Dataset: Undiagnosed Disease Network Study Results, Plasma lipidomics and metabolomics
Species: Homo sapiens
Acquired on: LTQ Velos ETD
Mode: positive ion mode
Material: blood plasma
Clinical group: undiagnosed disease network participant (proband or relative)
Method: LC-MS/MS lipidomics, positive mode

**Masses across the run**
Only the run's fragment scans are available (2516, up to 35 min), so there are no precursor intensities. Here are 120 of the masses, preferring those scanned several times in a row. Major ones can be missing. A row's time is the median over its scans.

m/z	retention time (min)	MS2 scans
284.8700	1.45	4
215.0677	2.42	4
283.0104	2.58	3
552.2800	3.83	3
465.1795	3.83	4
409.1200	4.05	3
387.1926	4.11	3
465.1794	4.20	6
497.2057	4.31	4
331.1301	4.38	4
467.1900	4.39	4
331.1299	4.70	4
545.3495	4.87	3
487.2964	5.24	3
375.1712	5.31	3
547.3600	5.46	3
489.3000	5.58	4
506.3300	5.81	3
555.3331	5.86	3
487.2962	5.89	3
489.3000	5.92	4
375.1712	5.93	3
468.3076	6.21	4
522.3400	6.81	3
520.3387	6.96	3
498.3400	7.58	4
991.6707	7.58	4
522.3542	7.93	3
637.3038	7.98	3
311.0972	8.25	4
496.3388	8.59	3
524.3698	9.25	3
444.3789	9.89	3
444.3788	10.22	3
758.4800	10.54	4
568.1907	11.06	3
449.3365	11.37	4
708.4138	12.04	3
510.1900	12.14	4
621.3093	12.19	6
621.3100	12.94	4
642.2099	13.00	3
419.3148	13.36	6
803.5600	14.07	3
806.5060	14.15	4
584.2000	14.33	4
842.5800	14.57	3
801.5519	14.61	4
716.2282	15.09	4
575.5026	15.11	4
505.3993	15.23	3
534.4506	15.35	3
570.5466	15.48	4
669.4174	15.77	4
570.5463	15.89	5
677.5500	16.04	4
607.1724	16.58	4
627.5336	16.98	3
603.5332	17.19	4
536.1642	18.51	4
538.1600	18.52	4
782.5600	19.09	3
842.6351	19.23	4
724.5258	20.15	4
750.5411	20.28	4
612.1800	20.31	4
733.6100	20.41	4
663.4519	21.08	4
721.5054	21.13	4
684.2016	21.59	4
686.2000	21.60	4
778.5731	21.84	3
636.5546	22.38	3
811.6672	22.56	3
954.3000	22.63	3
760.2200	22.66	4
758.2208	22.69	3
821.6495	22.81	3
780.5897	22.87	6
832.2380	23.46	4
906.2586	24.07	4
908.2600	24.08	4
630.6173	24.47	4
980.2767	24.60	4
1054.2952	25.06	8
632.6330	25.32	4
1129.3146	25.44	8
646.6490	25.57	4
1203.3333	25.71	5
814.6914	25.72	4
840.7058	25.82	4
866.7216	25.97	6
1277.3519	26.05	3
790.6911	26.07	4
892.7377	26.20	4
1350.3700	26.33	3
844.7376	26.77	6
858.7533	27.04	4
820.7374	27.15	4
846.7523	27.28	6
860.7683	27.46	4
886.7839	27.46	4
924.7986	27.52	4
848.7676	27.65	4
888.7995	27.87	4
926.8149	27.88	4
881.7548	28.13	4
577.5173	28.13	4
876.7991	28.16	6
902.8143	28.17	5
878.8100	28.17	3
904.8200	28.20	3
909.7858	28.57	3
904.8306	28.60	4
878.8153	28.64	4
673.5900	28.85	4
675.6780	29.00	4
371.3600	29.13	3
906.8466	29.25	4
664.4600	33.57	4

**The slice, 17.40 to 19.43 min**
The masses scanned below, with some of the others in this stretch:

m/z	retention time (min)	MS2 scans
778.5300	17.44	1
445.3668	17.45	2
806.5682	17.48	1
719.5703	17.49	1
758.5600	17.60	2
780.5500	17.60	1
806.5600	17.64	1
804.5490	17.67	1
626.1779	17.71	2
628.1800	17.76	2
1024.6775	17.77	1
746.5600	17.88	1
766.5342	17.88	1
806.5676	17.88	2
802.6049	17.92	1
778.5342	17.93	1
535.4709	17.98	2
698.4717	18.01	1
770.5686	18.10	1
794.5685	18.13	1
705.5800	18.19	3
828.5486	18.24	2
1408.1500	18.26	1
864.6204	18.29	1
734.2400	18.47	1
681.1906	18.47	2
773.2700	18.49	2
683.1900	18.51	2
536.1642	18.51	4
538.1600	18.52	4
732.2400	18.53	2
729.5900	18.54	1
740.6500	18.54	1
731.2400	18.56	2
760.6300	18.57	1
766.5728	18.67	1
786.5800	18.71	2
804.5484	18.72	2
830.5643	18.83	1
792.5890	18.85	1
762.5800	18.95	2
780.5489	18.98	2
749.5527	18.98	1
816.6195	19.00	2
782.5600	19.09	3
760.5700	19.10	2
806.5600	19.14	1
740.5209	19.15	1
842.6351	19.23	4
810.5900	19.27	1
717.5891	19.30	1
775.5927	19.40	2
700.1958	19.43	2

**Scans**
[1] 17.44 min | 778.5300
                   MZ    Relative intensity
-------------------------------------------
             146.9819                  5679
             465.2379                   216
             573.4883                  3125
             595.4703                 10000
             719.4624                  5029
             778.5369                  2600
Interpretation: Tentative composition C42H78NNaO8P+. (p = 0.51).
Assigned peaks: m/z 146.9819 C2H5NaO4P+; m/z 573.4883 C37H65O4+; m/z 719.4624 C39H69NaO8P+ (C3H9N lost); m/z 778.5369 C42H78NNaO8P+ precursor

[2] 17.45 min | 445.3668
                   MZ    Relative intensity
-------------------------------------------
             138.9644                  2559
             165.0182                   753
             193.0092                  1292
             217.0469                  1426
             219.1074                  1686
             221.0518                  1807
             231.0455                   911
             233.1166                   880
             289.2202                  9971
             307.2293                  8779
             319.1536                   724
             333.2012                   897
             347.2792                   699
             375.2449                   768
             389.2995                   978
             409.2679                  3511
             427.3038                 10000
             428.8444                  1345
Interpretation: Tentative composition C29H49O3+. A better scan would help confirm this. Some main peaks are unassigned, so the spectrum may be mixed.

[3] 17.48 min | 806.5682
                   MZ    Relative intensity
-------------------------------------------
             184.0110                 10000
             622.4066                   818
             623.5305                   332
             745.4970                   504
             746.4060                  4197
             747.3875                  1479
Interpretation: Tentative composition C46H81NO8P+. A better scan would help confirm this. Some main peaks are unassigned, so the spectrum may be mixed.

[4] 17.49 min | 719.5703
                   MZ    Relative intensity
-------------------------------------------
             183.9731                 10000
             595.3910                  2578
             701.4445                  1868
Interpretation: Tentative composition C39H80N2O7P+. A better scan would help confirm this. Some main peaks are unassigned, so the spectrum may be mixed.

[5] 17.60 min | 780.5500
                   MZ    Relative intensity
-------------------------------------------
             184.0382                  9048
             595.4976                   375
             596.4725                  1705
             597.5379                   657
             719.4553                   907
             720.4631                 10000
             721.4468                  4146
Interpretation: Tentative composition C44H79NO8P+. Some main peaks are unassigned, so the spectrum may be mixed.

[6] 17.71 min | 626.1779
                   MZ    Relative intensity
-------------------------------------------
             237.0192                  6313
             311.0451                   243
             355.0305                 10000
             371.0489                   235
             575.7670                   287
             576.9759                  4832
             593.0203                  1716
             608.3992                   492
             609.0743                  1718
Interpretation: Likely siloxane background ion. A better scan would help confirm this. (p = 0.93)

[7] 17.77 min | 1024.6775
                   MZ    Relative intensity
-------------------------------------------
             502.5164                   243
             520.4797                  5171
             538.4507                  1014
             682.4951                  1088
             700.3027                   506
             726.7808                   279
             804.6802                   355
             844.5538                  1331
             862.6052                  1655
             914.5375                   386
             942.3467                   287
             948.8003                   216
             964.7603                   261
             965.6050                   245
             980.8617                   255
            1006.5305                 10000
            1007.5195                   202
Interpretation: Tentative composition C52H98NO18+. A better scan would help confirm this. Some main peaks are unassigned, so the spectrum may be mixed.

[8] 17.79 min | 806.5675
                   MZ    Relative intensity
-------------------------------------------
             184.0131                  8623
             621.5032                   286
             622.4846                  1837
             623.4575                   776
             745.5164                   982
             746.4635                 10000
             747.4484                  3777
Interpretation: Tentative composition C46H81NO8P+. A better scan would help confirm this. Some main peaks are unassigned, so the spectrum may be mixed.

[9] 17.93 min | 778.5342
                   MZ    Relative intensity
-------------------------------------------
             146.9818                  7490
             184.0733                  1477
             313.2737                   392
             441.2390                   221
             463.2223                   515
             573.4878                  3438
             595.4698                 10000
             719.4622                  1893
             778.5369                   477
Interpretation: Tentative composition C42H78NNaO8P+. (p = 0.51).
Assigned peaks: m/z 146.9818 C2H5NaO4P+; m/z 463.2223 C23H37NaO6P+; m/z 573.4878 C37H65O4+; m/z 719.4622 C39H69NaO8P+ (C3H9N lost); m/z 778.5369 C42H78NNaO8P+ precursor

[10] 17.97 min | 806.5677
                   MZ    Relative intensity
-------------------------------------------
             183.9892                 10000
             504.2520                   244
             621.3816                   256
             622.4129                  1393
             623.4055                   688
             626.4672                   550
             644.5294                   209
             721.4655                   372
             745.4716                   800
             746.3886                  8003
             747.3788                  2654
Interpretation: Tentative composition C46H81NO8P+. Some main peaks are unassigned, so the spectrum may be mixed.

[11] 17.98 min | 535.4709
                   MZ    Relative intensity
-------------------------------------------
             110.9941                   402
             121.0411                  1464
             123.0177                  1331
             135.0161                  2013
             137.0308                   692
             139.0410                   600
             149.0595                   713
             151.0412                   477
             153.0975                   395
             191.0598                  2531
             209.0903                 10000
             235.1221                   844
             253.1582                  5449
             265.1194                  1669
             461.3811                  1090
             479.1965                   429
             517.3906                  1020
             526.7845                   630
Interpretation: Composition C34H63O4+; not identified further. A better scan would help confirm this. Some main peaks are unassigned, so the spectrum may be mixed.

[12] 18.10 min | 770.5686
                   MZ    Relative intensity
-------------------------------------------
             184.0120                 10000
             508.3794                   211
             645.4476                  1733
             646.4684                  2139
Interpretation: Tentative composition C43H81NO8P+. A better scan would help confirm this.

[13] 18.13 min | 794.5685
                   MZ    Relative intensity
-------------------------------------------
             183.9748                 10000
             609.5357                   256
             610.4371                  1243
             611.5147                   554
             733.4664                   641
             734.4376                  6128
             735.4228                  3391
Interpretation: Tentative composition C45H81NO8P+. A better scan would help confirm this. Some main peaks are unassigned, so the spectrum may be mixed.

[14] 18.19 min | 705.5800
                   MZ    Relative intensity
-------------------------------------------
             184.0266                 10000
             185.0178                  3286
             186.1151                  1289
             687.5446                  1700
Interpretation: Tentative composition C40H82O7P+. A better scan would help confirm this.

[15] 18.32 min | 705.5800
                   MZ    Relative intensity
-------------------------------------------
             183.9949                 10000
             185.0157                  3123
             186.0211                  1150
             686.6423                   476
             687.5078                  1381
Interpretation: Tentative composition C40H82O7P+. A better scan would help confirm this. Some main peaks are unassigned, so the spectrum may be mixed.

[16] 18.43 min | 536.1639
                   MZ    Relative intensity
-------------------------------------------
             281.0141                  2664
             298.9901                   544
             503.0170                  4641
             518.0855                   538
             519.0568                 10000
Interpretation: Likely siloxane background ion. A better scan would help confirm this. (p = 0.93)

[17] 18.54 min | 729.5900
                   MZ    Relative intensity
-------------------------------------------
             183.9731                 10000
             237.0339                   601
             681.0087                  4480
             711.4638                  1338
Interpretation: Tentative composition C41H82N2O6P+. A better scan would help confirm this. Some main peaks are unassigned, so the spectrum may be mixed.

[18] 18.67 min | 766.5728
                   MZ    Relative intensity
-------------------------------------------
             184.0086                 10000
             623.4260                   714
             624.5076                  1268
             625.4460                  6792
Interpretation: Tentative composition C44H81NO7P+.

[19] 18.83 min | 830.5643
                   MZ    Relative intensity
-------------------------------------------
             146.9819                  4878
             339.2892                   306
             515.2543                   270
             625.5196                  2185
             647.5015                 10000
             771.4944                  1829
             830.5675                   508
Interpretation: C46H82NNaO8P+; most likely C46H82NO8P as [M+Na]+. No structure assigned. (p = 0.78). Likely class: Glycerophospholipids.
Assigned peaks: m/z 146.9819 C2H5NaO4P+; m/z 625.5196 C41H69O4+; m/z 771.4944 C43H73NaO8P+ (C3H9N lost); m/z 830.5675 C46H82NNaO8P+ precursor

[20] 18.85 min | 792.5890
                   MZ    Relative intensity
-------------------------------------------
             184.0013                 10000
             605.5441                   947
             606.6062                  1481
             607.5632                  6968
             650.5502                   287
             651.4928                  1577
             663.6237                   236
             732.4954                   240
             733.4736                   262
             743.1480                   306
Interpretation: Tentatively the lipid PC 38:4 (C46H84NO8P, [M+H-H2O]+).

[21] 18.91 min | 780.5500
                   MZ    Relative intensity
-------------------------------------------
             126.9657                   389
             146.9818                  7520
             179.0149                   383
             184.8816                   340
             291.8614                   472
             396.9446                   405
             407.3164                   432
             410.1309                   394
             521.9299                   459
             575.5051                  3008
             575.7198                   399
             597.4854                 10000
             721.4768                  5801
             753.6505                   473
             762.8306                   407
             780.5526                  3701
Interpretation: C42H80NNaO8P+; most likely C42H80NO8P as [M+Na]+. No structure assigned. (p = 0.81). Likely class: Glycerophospholipids.
Assigned peaks: m/z 146.9818 C2H5NaO4P+; m/z 407.3164 C25H43O4+; m/z 575.5051 C37H67O4+; m/z 721.4768 C39H71NaO8P+ (C3H9N lost); m/z 780.5526 C42H80NNaO8P+ precursor

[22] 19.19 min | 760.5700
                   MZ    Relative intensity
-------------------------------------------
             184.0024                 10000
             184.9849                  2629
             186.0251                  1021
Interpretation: Tentative composition C45H78NO8+.
Assigned peaks: m/z 186.0251 C3H8NO8+

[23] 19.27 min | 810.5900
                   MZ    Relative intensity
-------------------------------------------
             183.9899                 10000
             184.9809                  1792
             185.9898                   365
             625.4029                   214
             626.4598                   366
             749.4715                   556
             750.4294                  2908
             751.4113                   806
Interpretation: Composition C46H83NO8P+; not identified further. What was isolated is the M+2 isotope of that ion.

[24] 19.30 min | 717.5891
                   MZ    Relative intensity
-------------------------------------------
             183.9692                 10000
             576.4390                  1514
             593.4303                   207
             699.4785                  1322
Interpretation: Tentative composition C40H82N2O6P+. A better scan would help confirm this. Some main peaks are unassigned, so the spectrum may be mixed.

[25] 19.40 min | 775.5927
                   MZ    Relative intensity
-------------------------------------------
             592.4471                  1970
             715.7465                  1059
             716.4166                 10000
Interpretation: Tentative composition C42H84N2O8P+. Some main peaks are unassigned, so the spectrum may be mixed.

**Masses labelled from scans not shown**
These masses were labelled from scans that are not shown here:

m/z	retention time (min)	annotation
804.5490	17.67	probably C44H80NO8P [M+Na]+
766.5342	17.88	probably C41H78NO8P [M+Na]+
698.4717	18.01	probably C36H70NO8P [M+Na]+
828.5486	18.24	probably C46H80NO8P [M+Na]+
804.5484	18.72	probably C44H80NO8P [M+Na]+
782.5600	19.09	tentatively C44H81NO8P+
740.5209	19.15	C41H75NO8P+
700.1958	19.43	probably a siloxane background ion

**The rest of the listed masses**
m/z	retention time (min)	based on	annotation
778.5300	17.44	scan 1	tentatively C42H78NNaO8P+
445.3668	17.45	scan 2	tentatively C29H49O3+ (the spectrum may be mixed)
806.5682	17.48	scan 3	tentatively C46H81NO8P+ (the spectrum may be mixed)
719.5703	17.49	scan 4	tentatively C39H80N2O7P+ (the spectrum may be mixed)
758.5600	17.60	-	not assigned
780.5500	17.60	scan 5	tentatively C44H79NO8P+ (the spectrum may be mixed)
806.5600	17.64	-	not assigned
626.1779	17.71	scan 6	probably a siloxane background ion
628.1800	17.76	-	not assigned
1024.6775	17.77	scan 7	tentatively C52H98NO18+ (the spectrum may be mixed)
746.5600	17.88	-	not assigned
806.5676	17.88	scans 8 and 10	tentatively C46H81NO8P+ (the spectrum may be mixed)
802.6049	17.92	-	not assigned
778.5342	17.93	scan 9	tentatively C42H78NNaO8P+
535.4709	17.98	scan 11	probably C34H63O4+ (the spectrum may be mixed)
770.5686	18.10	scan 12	tentatively C43H81NO8P+
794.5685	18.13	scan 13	tentatively C45H81NO8P+ (the spectrum may be mixed)
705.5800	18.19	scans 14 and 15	tentatively C40H82O7P+
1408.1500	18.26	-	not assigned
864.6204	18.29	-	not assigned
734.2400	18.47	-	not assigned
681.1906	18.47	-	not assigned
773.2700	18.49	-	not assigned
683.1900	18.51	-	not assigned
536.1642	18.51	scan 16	probably a siloxane background ion
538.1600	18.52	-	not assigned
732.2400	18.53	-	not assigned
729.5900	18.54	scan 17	tentatively C41H82N2O6P+ (the spectrum may be mixed)
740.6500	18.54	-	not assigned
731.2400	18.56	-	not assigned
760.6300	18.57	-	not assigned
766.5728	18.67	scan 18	tentatively C44H81NO7P+
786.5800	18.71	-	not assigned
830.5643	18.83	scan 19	probably C46H82NO8P [M+Na]+
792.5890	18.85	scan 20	tentatively PC 38:4, C46H84NO8P [M+H-H2O]+
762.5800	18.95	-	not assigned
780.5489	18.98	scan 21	probably C42H80NO8P [M+Na]+
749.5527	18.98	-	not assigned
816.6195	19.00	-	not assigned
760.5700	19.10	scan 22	tentatively C45H78NO8+
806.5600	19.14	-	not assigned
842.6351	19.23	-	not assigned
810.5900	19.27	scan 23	perhaps an isotope peak of C46H83NO8P+
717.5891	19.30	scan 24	tentatively C40H82N2O6P+ (the spectrum may be mixed)
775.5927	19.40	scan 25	tentatively C42H84N2O8P+ (the spectrum may be mixed)